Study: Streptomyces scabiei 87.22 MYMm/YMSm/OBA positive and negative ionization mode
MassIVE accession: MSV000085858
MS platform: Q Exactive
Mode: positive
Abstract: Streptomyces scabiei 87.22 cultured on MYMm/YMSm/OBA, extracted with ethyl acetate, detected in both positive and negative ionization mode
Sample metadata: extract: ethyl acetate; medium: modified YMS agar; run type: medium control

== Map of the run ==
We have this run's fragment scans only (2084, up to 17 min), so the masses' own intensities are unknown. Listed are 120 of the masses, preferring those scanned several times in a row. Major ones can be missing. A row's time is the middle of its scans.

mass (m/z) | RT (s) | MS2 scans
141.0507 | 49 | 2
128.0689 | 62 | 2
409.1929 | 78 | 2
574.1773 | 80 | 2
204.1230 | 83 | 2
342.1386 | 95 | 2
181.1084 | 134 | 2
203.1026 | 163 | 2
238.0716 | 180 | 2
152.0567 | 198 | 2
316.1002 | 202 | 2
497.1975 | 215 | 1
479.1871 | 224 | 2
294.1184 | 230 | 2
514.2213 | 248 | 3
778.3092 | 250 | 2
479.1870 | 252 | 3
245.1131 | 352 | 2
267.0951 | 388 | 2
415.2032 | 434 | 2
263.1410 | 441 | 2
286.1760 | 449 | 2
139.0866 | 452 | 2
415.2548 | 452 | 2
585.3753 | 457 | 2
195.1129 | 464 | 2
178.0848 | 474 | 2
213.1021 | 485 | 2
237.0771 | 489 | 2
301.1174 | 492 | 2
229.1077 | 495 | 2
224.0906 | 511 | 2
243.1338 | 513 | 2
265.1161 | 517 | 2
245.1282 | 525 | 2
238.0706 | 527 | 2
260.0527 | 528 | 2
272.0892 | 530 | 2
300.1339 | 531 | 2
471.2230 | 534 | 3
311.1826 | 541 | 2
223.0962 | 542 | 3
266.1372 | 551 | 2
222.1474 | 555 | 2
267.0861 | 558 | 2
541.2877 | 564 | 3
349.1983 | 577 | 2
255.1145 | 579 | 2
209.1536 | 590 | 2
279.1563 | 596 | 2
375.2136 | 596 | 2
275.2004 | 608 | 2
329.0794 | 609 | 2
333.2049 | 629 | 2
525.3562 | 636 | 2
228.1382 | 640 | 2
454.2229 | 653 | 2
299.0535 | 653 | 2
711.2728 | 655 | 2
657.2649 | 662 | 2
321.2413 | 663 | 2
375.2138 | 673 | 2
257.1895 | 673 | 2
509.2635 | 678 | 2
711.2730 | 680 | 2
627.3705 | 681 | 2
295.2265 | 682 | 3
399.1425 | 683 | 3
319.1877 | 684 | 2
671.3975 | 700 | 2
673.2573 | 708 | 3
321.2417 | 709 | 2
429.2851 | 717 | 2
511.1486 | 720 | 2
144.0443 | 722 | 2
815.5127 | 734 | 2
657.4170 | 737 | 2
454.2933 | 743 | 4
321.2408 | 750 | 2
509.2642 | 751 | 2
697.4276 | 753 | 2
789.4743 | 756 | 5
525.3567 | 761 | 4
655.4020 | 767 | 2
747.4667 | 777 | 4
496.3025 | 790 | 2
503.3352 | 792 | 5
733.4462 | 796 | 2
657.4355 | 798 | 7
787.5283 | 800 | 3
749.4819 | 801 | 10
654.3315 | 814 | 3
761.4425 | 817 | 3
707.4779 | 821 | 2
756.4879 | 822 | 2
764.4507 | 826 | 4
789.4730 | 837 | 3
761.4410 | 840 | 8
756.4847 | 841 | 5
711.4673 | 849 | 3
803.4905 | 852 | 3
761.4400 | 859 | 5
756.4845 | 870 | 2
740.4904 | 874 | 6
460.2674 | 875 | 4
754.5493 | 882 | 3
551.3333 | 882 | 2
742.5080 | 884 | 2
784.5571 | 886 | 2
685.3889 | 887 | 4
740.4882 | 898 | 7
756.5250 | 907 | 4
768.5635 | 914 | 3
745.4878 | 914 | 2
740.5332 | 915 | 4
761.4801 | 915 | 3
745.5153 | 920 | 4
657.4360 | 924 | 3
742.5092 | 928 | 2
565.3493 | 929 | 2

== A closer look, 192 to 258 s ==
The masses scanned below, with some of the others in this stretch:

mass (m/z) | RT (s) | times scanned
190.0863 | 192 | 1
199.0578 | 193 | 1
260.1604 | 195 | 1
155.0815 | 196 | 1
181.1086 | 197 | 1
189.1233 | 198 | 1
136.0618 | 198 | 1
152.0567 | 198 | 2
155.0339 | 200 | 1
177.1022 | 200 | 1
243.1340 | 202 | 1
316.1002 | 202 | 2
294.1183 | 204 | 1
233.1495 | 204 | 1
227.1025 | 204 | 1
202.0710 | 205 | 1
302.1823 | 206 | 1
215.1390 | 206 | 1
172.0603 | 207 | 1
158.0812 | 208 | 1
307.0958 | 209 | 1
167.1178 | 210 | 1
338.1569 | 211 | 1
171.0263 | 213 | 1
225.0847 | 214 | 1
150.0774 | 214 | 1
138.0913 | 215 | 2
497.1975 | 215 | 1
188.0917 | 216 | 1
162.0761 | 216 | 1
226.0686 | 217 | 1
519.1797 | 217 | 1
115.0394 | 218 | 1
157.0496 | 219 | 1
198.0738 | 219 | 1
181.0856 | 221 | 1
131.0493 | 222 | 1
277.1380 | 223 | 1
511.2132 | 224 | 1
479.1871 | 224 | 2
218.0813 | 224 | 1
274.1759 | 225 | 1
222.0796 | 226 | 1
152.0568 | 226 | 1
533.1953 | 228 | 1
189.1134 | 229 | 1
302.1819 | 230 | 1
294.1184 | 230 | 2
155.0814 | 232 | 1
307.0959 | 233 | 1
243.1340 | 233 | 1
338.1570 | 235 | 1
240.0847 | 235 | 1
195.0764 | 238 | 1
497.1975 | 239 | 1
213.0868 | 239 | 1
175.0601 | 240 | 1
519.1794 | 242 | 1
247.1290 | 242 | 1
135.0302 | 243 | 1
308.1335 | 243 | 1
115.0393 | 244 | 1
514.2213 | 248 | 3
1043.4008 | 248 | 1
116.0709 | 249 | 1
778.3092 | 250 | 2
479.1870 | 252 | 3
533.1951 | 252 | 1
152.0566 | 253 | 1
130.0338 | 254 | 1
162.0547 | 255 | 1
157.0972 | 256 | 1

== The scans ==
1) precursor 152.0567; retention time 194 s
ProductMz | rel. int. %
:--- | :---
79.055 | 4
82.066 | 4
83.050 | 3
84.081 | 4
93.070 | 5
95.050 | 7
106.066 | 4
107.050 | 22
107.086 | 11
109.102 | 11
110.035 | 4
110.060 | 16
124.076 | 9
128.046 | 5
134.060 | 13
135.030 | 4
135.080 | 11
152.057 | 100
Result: The ion is C5H6N5O+.

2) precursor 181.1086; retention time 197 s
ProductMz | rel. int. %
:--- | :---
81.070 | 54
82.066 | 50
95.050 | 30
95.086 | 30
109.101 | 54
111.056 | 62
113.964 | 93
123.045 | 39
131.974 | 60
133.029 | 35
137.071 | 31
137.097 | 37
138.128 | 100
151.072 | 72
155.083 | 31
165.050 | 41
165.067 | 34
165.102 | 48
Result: Low-mass fragments fit 137.097 C9H13O+, 137.071 C7H9N2O+, 123.045 C7H7O2+, 111.056 C5H7N2O+, 109.101 C8H13+, 82.066 C5H8N+.

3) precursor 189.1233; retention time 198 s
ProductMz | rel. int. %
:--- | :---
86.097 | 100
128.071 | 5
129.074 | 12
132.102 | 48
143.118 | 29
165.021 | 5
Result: Ion C8H17N2O3+, likely [M+H]+ of C8H16N2O3; structure open. (p = 0.96).
Peaks:
  86.097 C5H12N+ (loss of C3H5NO3)
  128.071 C6H10NO2+ (loss of C2H7NO)
  132.102 C6H14NO2+ (loss of C2H3NO)
  143.118 C7H15N2O+ (loss of CH2O2)
Candidates for C8H16N2O3 [M+H]+, with the chance of each:
  Gly-Ile, CCC(C)C(NC(=O)CN)C(=O)O 15%
  Gly-Leu, CC(C)CC(NC(=O)CN)C(=O)O 12%
  other 73%

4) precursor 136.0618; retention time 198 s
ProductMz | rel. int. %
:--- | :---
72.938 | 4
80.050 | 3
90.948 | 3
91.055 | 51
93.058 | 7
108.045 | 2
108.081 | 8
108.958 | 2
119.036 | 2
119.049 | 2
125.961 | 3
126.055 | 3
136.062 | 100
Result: The ion is C5H6N5+. A better scan would help confirm this.

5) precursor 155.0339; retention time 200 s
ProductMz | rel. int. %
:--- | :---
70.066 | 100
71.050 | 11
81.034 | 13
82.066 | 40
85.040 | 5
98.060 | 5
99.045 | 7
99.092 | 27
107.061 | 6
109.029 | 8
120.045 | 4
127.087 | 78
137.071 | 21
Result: Mass differences fit C2H2O3 to 81.034. Low-mass fragments fit 109.029 C6H5O2+, 99.045 C5H7O2+, 85.040 C3H5N2O+, 81.034 C5H5O+.

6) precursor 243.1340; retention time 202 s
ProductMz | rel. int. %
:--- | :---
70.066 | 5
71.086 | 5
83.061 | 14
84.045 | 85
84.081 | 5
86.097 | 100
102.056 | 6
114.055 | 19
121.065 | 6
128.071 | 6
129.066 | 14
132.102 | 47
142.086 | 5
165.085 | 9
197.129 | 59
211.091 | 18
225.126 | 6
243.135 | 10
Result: Ion C11H19N2O4+, likely [M+H]+ of C11H18N2O4; structure open. (p = 0.79).
Peaks:
  70.066 C4H8N+ (loss of C7H11NO4)
  71.086 C5H11+ (loss of C6H8N2O4)
  83.061 C4H7N2+ (loss of C7H12O4)
  84.045 C4H6NO+ (loss of C7H13NO3)
  84.081 C5H10N+ (loss of C6H9NO4)
  86.097 C5H12N+ (loss of C6H7NO4)
  102.056 C4H8NO2+ (loss of C7H11NO2)
  114.055 C5H8NO2+ (loss of C6H11NO2)
  121.065 C8H9O+ (loss of C3H10N2O3)
  128.071 C6H10NO2+ (loss of C5H9NO2)
  129.066 C5H9N2O2+ (loss of C6H10O2)
  132.102 C6H14NO2+ (loss of C5H5NO2)
  142.086 C7H12NO2+ (loss of C4H7NO2)
  197.129 C10H17N2O2+ (loss of CH2O2)
  243.135 C11H19N2O4+ (precursor)
Candidates for C11H18N2O4 [M+H]+, with the chance of each:
  3-(5-butan-2-yl-3,6-dioxopiperazin-2-yl)propanoic acid, CCC(C)C1NC(=O)C(CCC(=O)O)NC1=O 4%
  PyroglutamylIsoleucine, CCC(C)C(NC(=O)C1CCC(=O)N1)C(=O)O 4%
  Pyroglutamylleucine, CC(C)CC(NC(=O)C1CCC(=O)N1)C(=O)O 4%
  other 88%

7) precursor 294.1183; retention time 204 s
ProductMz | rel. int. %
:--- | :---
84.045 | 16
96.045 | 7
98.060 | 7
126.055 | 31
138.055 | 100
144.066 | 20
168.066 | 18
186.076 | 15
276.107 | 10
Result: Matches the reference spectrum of N-Acetylmuramic Acid. Formula C11H19NO8, ion [M+H]+, structure CC(O)=NC1C(O)OC(CO)C(O)C1OC(C)C(=O)O.
Peaks:
  84.045 C4H6NO+
  96.045 C5H6NO+ (loss of C6H14O7)
  98.060 C5H8NO+ (loss of C6H12O7)
  126.055 C6H8NO2+ (loss of C5H12O6)
  138.055 C7H8NO2+
  144.066 C6H10NO3+ (loss of C5H10O5)
  168.066 C8H10NO3+
  186.076 C8H12NO4+ (loss of C3H8O4)

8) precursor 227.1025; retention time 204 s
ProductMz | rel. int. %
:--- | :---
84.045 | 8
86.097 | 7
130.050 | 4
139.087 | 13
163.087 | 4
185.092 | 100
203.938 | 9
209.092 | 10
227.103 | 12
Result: Ion C10H15N2O4+, likely [M+H]+ of C10H14N2O4; structure open. (p = 0.84).
Peaks:
  84.045 C4H6NO+ (loss of C6H9NO3)
  86.097 C5H12N+ (loss of C5H3NO4)
  130.050 C5H8NO3+ (loss of C5H7NO)
  139.087 C7H11N2O+ (loss of C3H4O3)
  163.087 C9H11N2O+ (loss of CH2O2 + H2O)
  185.092 C8H13N2O3+ (loss of C2H2O)
  209.092 C10H13N2O3+ (loss of H2O)
  227.103 C10H15N2O4+ (precursor)

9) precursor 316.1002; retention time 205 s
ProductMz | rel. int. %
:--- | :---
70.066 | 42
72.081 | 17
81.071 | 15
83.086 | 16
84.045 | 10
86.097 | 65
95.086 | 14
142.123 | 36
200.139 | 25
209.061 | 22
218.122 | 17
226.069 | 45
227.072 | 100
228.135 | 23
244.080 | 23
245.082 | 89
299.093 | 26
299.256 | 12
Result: Comes out with scan 7, and together they fit one molecule, C11H19NO8, as [M+H]+ there and [M+Na]+ here. That would make the ion C11H19NNaO8+.

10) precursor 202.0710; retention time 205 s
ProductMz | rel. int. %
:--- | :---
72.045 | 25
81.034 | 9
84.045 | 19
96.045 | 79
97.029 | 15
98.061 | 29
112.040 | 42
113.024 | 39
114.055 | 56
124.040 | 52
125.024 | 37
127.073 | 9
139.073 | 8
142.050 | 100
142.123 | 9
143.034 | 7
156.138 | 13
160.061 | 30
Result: The ion is C8H12NO5+. (p = 1.00).
Peaks:
  72.045 C3H6NO+ (loss of C5H6O4)
  81.034 C5H5O+ (loss of C3H7NO4)
  84.045 C4H6NO+ (loss of C4H6O4)
  96.045 C5H6NO+ (loss of C3H6O4)
  97.029 C5H5O2+ (loss of C3H7NO3)
  98.061 C5H8NO+ (loss of C3H4O4)
  112.040 C5H6NO2+ (loss of C3H6O3)
  113.024 C5H5O3+ (loss of C3H7NO2)
  114.055 C5H8NO2+ (loss of C3H4O3)
  124.040 C6H6NO2+ (loss of C2H6O3)
  125.024 C6H5O3+ (loss of C2H7NO2)
  142.050 C6H8NO3+ (loss of C2H4O2)
  143.034 C6H7O4+ (loss of C2H5NO)
  160.061 C6H10NO4+ (loss of C2H2O)

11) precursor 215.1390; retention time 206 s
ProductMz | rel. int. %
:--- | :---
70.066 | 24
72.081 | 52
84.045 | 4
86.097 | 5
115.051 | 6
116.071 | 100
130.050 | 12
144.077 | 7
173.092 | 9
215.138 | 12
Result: Ion C10H19N2O3+, likely [M+H]+ of C10H18N2O3; structure open. (p = 0.96).
Peaks:
  70.066 C4H8N+ (loss of C6H11NO3)
  72.081 C4H10N+ (loss of C6H9NO3)
  84.045 C4H6NO+ (loss of C6H13NO2)
  86.097 C5H12N+ (loss of C5H7NO3)
  115.051 C4H7N2O2+ (loss of C6H12O)
  116.071 C5H10NO2+ (loss of C5H9NO)
  130.050 C5H8NO3+ (loss of C5H11N)
  173.092 C7H13N2O3+ (loss of C3H6)
  215.138 C10H19N2O3+ (precursor)

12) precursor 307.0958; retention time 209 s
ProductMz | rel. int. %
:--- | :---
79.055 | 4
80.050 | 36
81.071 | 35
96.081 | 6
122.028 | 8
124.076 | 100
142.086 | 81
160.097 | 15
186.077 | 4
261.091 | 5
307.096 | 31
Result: Ion C11H19N2O6S+, likely [M+H]+ of C11H18N2O6S; structure open. (p = 0.87). Class: Carboxylic acids and derivatives.
Peaks:
  79.055 C6H7+
  80.050 C5H6N+
  81.071 C6H9+
  96.081 C6H10N+
  122.028 C3H8NO2S+ (loss of C8H11NO4)
  124.076 C7H10NO+ (loss of C4H9NO5S)
  142.086 C7H12NO2+ (loss of C4H7NO4S)
  160.097 C7H14NO3+ (loss of C4H5NO3S)
  186.077 C8H12NO4+ (loss of C3H7NO2S)
  261.091 C10H17N2O4S+ (loss of CH2O2)
  307.096 C11H19N2O6S+ (precursor)

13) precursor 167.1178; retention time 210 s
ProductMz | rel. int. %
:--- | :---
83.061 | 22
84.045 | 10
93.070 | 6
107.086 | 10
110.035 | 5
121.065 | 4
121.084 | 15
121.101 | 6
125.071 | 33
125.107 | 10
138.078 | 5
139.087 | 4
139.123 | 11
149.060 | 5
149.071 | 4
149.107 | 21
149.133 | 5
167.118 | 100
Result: Ion C9H15N2O+, likely [M+H]+ of C9H14N2O; structure open. (p = 0.74).
Peaks:
  83.061 C4H7N2+ (loss of C5H8O)
  84.045 C4H6NO+ (loss of C5H9N)
  93.070 C7H9+ (loss of C2H6N2O)
  107.086 C8H11+ (loss of CH4N2O)
  121.065 C8H9O+ (loss of CH6N2)
  125.071 C6H9N2O+ (loss of C3H6)
  125.107 C7H13N2+ (loss of C2H2O)
  138.078 C7H10N2O+•
  139.087 C7H11N2O+ (loss of C2H4)
  139.123 C8H15N2+ (loss of CO)
  149.107 C9H13N2+ (loss of H2O)
  167.118 C9H15N2O+ (precursor)

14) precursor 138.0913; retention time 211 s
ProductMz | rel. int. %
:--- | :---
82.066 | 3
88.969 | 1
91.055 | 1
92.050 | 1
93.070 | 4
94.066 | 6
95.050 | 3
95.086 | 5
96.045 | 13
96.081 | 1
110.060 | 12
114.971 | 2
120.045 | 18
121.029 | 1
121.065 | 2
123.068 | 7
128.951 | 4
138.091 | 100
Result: The ion is C8H12NO+. (p = 1.00).
Peaks:
  82.066 C5H8N+ (loss of C3H4O)
  91.055 C7H7+ (loss of CH5NO)
  92.050 C6H6N+ (loss of C2H6O)
  93.070 C7H9+ (loss of CH3NO)
  94.066 C6H8N+ (loss of C2H4O)
  95.050 C6H7O+ (loss of C2H5N)
  95.086 C7H11+ (loss of HNCO)
  96.045 C5H6NO+ (loss of C3H6)
  96.081 C6H10N+ (loss of C2H2O)
  110.060 C6H8NO+ (loss of C2H4)
  121.065 C8H9O+ (loss of NH3)
  123.068 C7H9NO+•
  138.091 C8H12NO+ (precursor)

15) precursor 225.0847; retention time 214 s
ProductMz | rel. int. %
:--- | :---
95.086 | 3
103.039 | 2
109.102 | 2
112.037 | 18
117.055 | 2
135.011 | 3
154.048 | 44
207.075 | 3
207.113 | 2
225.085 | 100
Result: Ion C8H14N2NaO4+, likely [M+Na]+ of C8H14N2O4; structure open. (p = 0.94).
Peaks:
  95.086 C7H11+ (loss of CH3N2NaO4)
  103.039 C4H7O3+ (loss of C4H7N2NaO)
  109.102 C8H13+ (loss of HN2NaO4)
  112.037 C3H7NNaO2+ (loss of C5H7NO2)
  117.055 C5H9O3+ (loss of C3H5N2NaO)
  154.048 C5H9NNaO3+ (loss of C3H5NO)
  207.075 C8H12N2NaO3+ (loss of H2O)
  225.085 C8H14N2NaO4+ (precursor)
Candidates for C8H14N2O4 [M+Na]+, with the chance of each:
  Hydroxyprolyl-Alanine, CC(NC(=O)C1CC(O)CN1)C(=O)O 13%
  2-[[(2S)-2-acetamidopropanoyl]amino]propanoic acid, CC(=O)NC(C)C(=O)NC(C)C(=O)O 12%
  other 75%

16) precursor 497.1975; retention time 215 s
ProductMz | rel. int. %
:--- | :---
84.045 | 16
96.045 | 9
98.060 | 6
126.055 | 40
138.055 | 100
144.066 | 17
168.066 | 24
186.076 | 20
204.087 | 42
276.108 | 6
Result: [M+H]+ of (NAG)(NAM)-None (C19H32N2O13); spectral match. CC(=O)NC1C(OC2C(CO)OC(O)C(NC(C)=O)C2OC(C)C(=O)O)OC(CO)C(O)C1O.
Peaks:
  84.045 C4H6NO+
  98.060 C5H8NO+
  126.055 C6H8NO2+
  138.055 C7H8NO2+
  144.066 C6H10NO3+
  168.066 C8H10NO3+
  186.076 C8H12NO4+
  204.087 C8H14NO5+ HexNAc oxonium
  276.108 C11H18NO7+ from *C1C(CO)OC(O)C(NC(C)=O)C1OC(C)C(=O)O

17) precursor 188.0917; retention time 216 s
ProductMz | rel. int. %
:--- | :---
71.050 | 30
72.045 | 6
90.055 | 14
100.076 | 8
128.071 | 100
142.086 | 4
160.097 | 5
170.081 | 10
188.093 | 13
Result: Ion C8H14NO4+, likely [M+H]+ of C8H13NO4; structure open. (p = 0.75).
Peaks:
  71.050 C4H7O+ (loss of C4H7NO3)
  72.045 C3H6NO+ (loss of C5H8O3)
  90.055 C3H8NO2+ (loss of C5H6O2)
  100.076 C5H10NO+ (loss of C3H4O3)
  128.071 C6H10NO2+ (loss of C2H4O2)
  142.086 C7H12NO2+ (loss of CH2O2)
  160.097 C7H14NO3+ (loss of CO)
  170.081 C8H12NO3+ (loss of H2O)
  188.093 C8H14NO4+ (precursor)

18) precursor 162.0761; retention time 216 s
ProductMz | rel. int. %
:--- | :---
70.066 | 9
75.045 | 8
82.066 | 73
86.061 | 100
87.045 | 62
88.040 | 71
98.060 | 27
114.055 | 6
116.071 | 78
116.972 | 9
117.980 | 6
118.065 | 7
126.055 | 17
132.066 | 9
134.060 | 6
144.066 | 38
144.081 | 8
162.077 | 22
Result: The ion is C6H12NO4+. (p = 1.00).
Peaks:
  70.066 C4H8N+ (loss of C2H4O4)
  75.045 C3H7O2+ (loss of C3H5NO2)
  82.066 C5H8N+ (loss of CH4O4)
  86.061 C4H8NO+ (loss of C2H4O3)
  87.045 C4H7O2+ (loss of C2H5NO2)
  88.040 C3H6NO2+ (loss of C3H6O2)
  98.060 C5H8NO+ (loss of CH2O2 + H2O)
  114.055 C5H8NO2+ (loss of CH4O2)
  116.071 C5H10NO2+ (loss of CH2O2)
  126.055 C6H8NO2+ (loss of 2 H2O)
  132.066 C5H10NO3+ (loss of CH2O)
  144.066 C6H10NO3+ (loss of H2O)
  162.077 C6H12NO4+ (precursor)

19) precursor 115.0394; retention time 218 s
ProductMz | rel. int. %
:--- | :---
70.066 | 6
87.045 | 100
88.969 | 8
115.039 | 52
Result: The ion is C5H7O3+. Possibly formed in the source. (p = 0.97).
Peaks:
  87.045 C4H7O2+ (loss of CO)
  115.039 C5H7O3+ (precursor)

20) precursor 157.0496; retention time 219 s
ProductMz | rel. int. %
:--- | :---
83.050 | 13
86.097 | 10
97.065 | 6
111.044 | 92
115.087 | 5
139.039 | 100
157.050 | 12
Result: Ion C7H9O4+, likely [M+H]+ of C7H8O4; structure open. (p = 0.94).
Peaks:
  83.050 C5H7O+ (loss of C2H2O3)
  111.044 C6H7O2+ (loss of CH2O2)
  139.039 C7H7O3+ (loss of H2O)
  157.050 C7H9O4+ (precursor)

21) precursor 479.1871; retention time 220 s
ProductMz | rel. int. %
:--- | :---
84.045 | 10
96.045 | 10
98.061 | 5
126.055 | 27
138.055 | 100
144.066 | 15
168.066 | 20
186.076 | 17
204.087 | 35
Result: Likely (NAG)(NAM)-None, CC(=O)NC1C(OC2C(CO)OC(O)C(NC(C)=O)C2OC(C)C(=O)O)OC(CO)C(O)C1O or a close isomer (C19H32N2O13, [M+H-H2O]+). (p = 0.82). Class: Organooxygen compounds.
Peaks:
  84.045 C4H6NO+
  96.045 C5H6NO+
  98.061 C5H8NO+
  126.055 C6H8NO2+
  138.055 C7H8NO2+
  144.066 C6H10NO3+
  168.066 C8H10NO3+
  186.076 C8H12NO4+
  204.087 C8H14NO5+
Candidates, with the chance of each:
  (NAG)(NAM)-None, CC(=O)NC1C(OC2C(CO)OC(O)C(NC(C)=O)C2OC(C)C(=O)O)OC(CO)C(O)C1O as [M+H-H2O]+ 30%
  (NAG)(anNAM)-None, CC(=O)NC1C(OC2C3COC(O3)C(NC(C)=O)C2OC(C)C(=O)O)OC(CO)C(O)C1O as [M+H]+ 7%
  beta-MurNAc-(1->4)-GlcpNAc, CC(=O)NC1C(O)OC(CO)C(OC2OC(CO)C(O)C(OC(C)C(=O)O)C2NC(C)=O)C1O as [M+H-H2O]+ 7%
  CC(=O)NC1C(OC(=O)C(C)OC2C(O)C(CO)OC(O)C2NC(C)=O)OC(CO)C(O)C1O as [M+H-H2O]+ 3%
  other 53%

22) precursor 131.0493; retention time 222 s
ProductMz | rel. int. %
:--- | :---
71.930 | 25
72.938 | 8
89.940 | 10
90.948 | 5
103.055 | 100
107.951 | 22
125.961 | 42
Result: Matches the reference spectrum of Cinnamic acid. Formula C9H8O2, ion [M+H-H2O]+, structure O=C(O)C=Cc1ccccc1.
Peaks:
  103.055 C8H7+ (loss of CO)

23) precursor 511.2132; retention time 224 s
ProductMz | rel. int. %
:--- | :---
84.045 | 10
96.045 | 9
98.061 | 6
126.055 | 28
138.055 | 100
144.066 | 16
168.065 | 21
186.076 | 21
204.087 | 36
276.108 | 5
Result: The ion is C20H35N2O13+. (p = 1.00).
Peaks:
  84.045 C4H6NO+
  96.045 C5H6NO+
  98.061 C5H8NO+
  126.055 C6H8NO2+
  138.055 C7H8NO2+
  144.066 C6H10NO3+
  168.065 C8H10NO3+
  186.076 C8H12NO4+
  204.087 C8H14NO5+
  276.108 C11H18NO7+

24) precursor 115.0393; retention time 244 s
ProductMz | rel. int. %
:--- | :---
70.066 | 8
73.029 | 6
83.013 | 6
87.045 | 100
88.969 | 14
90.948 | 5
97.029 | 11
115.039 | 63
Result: The ion is C5H7O3+. Possibly formed in the source. (p = 0.96).
Peaks:
  73.029 C3H5O2+ (loss of C2H2O)
  83.013 C4H3O2+ (loss of CH4O)
  87.045 C4H7O2+ (loss of CO)
  97.029 C5H5O2+ (loss of H2O)
  115.039 C5H7O3+ (precursor)

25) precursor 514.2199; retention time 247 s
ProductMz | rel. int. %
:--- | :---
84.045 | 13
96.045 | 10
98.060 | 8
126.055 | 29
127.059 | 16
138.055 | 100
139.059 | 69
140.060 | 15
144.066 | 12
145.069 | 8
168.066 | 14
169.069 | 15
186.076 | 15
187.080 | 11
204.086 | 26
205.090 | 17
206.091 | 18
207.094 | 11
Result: Low-mass fragments fit 168.066 C8H10NO3+, 144.066 C6H10NO3+, 138.055 C7H8NO2+, 126.055 C6H8NO2+, 98.060 C5H8NO+, 96.045 C5H6NO+, 84.045 C4H6NO+.

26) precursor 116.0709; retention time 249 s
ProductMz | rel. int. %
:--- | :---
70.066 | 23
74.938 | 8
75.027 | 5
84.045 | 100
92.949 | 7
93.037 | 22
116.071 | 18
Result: The ion is C5H10NO2+. Possibly formed in the source. (p = 0.99).
Peaks:
  70.066 C4H8N+ (loss of CH2O2)
  84.045 C4H6NO+ (loss of CH4O)
  116.071 C5H10NO2+ (precursor)

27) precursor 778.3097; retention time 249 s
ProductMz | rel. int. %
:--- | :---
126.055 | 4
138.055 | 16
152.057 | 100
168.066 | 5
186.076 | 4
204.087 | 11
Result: Low-mass fragments fit 168.066 C8H10NO3+, 138.055 C7H8NO2+.

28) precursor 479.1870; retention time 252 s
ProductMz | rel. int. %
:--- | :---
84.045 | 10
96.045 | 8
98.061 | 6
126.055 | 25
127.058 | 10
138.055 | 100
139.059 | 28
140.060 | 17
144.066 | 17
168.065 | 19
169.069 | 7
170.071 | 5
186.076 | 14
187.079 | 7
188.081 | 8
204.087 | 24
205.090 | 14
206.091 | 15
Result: Likely (NAG)(NAM)-None, CC(=O)NC1C(OC2C(CO)OC(O)C(NC(C)=O)C2OC(C)C(=O)O)OC(CO)C(O)C1O or a close isomer (C19H32N2O13, [M+H-H2O]+). (p = 0.78). Class: Organooxygen compounds.
Peaks:
  84.045 C4H6NO+
  96.045 C5H6NO+
  98.061 C5H8NO+
  126.055 C6H8NO2+
  138.055 C7H8NO2+
  144.066 C6H10NO3+
  168.065 C8H10NO3+
  186.076 C8H12NO4+
  204.087 C8H14NO5+
Candidates, with the chance of each:
  (NAG)(NAM)-None, CC(=O)NC1C(OC2C(CO)OC(O)C(NC(C)=O)C2OC(C)C(=O)O)OC(CO)C(O)C1O as [M+H-H2O]+ 11%
  (NAG)(anNAM)-None, CC(=O)NC1C(OC2C3COC(O3)C(NC(C)=O)C2OC(C)C(=O)O)OC(CO)C(O)C1O as [M+H]+ 4%
  other 85%

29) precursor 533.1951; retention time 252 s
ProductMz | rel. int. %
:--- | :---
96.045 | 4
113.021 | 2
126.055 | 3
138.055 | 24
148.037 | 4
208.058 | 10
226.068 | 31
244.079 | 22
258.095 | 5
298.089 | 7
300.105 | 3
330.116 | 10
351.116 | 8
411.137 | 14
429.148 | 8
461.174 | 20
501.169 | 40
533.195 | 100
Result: Ion C20H34N2NaO13+, likely [M+Na]+ of C20H34N2O13; structure open. (p = 0.99). Class: Organooxygen compounds.
Peaks:
  96.045 C5H6NO+
  113.021 C3H6NaO3+
  126.055 C6H8NO2+
  138.055 C7H8NO2+
  148.037 C6H7NNaO2+
  208.058 C8H11NNaO4+
  226.068 C8H13NNaO5+
  244.079 C8H15NNaO6+
  258.095 C9H17NNaO6+
  298.089 C11H17NNaO7+
  300.105 C11H19NNaO7+
  330.116 C12H21NNaO8+
  351.116 C14H20N2NaO7+ (loss of C6H14O6)
  411.137 C16H24N2NaO9+ (loss of C4H10O4)
  429.148 C16H26N2NaO10+ (loss of C4H8O3)
  461.174 C17H30N2NaO11+ (loss of C3H4O2)
  501.169 C19H30N2NaO12+ (loss of CH4O)
  533.195 C20H34N2NaO13+ (precursor)
Candidates for C20H34N2O13 [M+Na]+, with the chance of each:
  COC1OC(CO)C(OC2OC(CO)C(O)C(O)C2NC(C)=O)C(OC(C)C(=O)O)C1NC(C)=O (in silico) 18%
  other 82%

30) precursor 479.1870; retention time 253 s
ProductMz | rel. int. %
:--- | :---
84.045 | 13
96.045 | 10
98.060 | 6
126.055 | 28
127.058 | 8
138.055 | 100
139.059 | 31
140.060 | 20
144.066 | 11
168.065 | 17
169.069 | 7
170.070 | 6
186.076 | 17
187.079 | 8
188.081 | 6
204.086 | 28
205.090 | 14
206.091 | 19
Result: Likely (NAG)(NAM)-None, CC(=O)NC1C(OC2C(CO)OC(O)C(NC(C)=O)C2OC(C)C(=O)O)OC(CO)C(O)C1O or a close isomer (C19H32N2O13, [M+H-H2O]+). (p = 0.78).
Peaks:
  84.045 C4H6NO+
  96.045 C5H6NO+
  98.060 C5H8NO+
  126.055 C6H8NO2+
  138.055 C7H8NO2+
  144.066 C6H10NO3+
  168.065 C8H10NO3+
  186.076 C8H12NO4+
  204.086 C8H14NO5+
Candidates, with the chance of each:
  (NAG)(NAM)-None, CC(=O)NC1C(OC2C(CO)OC(O)C(NC(C)=O)C2OC(C)C(=O)O)OC(CO)C(O)C1O as [M+H-H2O]+ 11%
  (NAG)(anNAM)-None, CC(=O)NC1C(OC2C3COC(O3)C(NC(C)=O)C2OC(C)C(=O)O)OC(CO)C(O)C1O as [M+H]+ 4%
  other 85%

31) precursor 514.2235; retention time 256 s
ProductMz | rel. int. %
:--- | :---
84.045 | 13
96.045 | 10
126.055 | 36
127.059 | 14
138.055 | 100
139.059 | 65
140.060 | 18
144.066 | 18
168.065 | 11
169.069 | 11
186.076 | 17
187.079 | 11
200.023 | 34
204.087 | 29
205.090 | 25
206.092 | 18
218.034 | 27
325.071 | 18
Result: Best ion formula, uncertain: C19H36N3O13+. This ion alone may not settle the call. (p = 0.61).
Peaks:
  84.045 C4H6NO+
  96.045 C5H6NO+
  126.055 C6H8NO2+
  138.055 C7H8NO2+
  144.066 C6H10NO3+
  168.065 C8H10NO3+
  186.076 C8H12NO4+
  204.087 C8H14NO5+

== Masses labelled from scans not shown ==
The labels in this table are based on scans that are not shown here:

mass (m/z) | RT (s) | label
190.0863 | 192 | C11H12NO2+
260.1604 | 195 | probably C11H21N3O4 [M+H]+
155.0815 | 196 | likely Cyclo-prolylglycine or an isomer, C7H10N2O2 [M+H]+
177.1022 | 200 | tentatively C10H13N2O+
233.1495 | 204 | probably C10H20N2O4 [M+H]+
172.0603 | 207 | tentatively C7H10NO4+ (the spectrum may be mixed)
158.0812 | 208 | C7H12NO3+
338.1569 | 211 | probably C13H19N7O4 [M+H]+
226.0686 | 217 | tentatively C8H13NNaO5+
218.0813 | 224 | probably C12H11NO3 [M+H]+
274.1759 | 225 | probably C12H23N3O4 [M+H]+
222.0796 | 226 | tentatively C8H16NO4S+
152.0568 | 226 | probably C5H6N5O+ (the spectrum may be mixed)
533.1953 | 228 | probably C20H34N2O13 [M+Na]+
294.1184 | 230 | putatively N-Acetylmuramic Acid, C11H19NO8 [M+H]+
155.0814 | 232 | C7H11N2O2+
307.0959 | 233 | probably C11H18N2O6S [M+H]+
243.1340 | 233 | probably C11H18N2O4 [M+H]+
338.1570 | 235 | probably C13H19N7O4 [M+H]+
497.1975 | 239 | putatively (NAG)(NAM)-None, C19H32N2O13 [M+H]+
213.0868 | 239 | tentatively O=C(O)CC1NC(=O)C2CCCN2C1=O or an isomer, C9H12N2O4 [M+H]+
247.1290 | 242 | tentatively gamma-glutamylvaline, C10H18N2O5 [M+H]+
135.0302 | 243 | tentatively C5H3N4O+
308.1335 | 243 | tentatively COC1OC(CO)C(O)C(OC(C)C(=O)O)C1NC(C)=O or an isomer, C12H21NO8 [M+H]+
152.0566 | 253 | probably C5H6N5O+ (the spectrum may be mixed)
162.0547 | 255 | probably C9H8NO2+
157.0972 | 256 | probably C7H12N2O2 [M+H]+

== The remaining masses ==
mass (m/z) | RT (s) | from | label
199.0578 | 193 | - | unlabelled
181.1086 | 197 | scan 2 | unlabelled
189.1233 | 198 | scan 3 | probably C8H16N2O3 [M+H]+
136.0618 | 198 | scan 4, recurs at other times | probably C5H6N5+ (perhaps background, or a peak's tail)
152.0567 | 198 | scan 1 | probably C5H6N5O+
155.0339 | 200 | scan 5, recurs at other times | unlabelled (perhaps background, or a peak's tail)
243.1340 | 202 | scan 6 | probably C11H18N2O4 [M+H]+
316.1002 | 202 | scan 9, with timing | probably [M+Na]+ of the molecule that gives 294.1183 (putatively N-Acetylmuramic Acid)
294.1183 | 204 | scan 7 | putatively N-Acetylmuramic Acid, C11H19NO8 [M+H]+
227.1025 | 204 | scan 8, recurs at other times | probably C10H14N2O4 [M+H]+ (perhaps background, or a peak's tail)
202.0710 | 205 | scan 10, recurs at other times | C8H12NO5+ (perhaps background, or a peak's tail)
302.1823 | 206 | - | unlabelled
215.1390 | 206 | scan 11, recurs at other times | probably C10H18N2O3 [M+H]+ (perhaps background, or a peak's tail)
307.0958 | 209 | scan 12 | probably C11H18N2O6S [M+H]+
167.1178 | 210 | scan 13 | probably C9H14N2O [M+H]+
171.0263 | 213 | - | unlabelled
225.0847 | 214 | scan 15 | probably C8H14N2O4 [M+Na]+
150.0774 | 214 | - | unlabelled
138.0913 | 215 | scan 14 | C8H12NO+
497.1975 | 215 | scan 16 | putatively (NAG)(NAM)-None, C19H32N2O13 [M+H]+
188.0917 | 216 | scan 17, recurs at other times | probably C8H13NO4 [M+H]+ (perhaps background, or a peak's tail)
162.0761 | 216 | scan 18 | C6H12NO4+
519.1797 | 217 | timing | probably [M+Na]+ of the molecule that gives 497.1975 (putatively (NAG)(NAM)-None)
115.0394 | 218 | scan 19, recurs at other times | probably C5H7O3+ (perhaps background, or a peak's tail)
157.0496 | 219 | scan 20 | probably C7H8O4 [M+H]+
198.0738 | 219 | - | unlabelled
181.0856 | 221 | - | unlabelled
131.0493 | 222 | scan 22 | putatively Cinnamic acid, C9H8O2 [M+H-H2O]+
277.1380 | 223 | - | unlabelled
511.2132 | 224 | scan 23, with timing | probably [M+H]+ of the molecule that gives 533.1953 (C20H34N2O13)
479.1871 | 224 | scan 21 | likely (NAG)(NAM)-None or an isomer, C19H32N2O13 [M+H-H2O]+
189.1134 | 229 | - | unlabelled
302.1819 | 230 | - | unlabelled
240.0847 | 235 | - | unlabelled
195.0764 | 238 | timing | probably [M+H-H2O]+ of the molecule that gives 213.0868 (tentatively O=C(O)CC1NC(=O)C2CCCN2C1=O or an isomer)
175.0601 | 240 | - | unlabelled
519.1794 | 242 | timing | probably [M+Na]+ of the molecule that gives 497.1975 (putatively (NAG)(NAM)-None)
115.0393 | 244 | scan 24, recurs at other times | probably C5H7O3+ (perhaps background, or a peak's tail)
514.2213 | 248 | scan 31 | tentatively C19H36N3O13+
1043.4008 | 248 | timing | probably [2M+Na]+ of the molecule that gives 533.1951 (C20H34N2O13)
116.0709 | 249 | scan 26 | C5H10NO2+
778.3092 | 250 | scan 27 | unlabelled
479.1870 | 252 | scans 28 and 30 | likely (NAG)(NAM)-None or an isomer, C19H32N2O13 [M+H-H2O]+
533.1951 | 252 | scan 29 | probably C20H34N2O13 [M+Na]+
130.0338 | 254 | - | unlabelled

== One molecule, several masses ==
- At 204 s, 2 masses probably come from one molecule, putatively N-Acetylmuramic Acid (C11H19NO8): 294.1183 [M+H]+ and 316.1002 [M+Na]+.
- At 215 s, 2 masses probably come from one molecule, putatively (NAG)(NAM)-None (C19H32N2O13): 497.1975 [M+H]+ and 519.1797 [M+Na]+.
- At 228 s, 2 masses probably come from one molecule, C20H34N2O13: 533.1953 [M+Na]+ and 511.2132 [M+H]+.
- At 239 s, 2 masses probably come from one molecule, putatively (NAG)(NAM)-None (C19H32N2O13): 497.1975 [M+H]+ and 519.1794 [M+Na]+.
- At 239 s, 2 masses probably come from one molecule, tentatively O=C(O)CC1NC(=O)C2CCCN2C1=O or an isomer (C9H12N2O4): 213.0868 [M+H]+ and 195.0764 [M+H-H2O]+.
- At 252 s, 2 masses probably come from one molecule, C20H34N2O13: 533.1951 [M+Na]+ and 1043.4008 [2M+Na]+.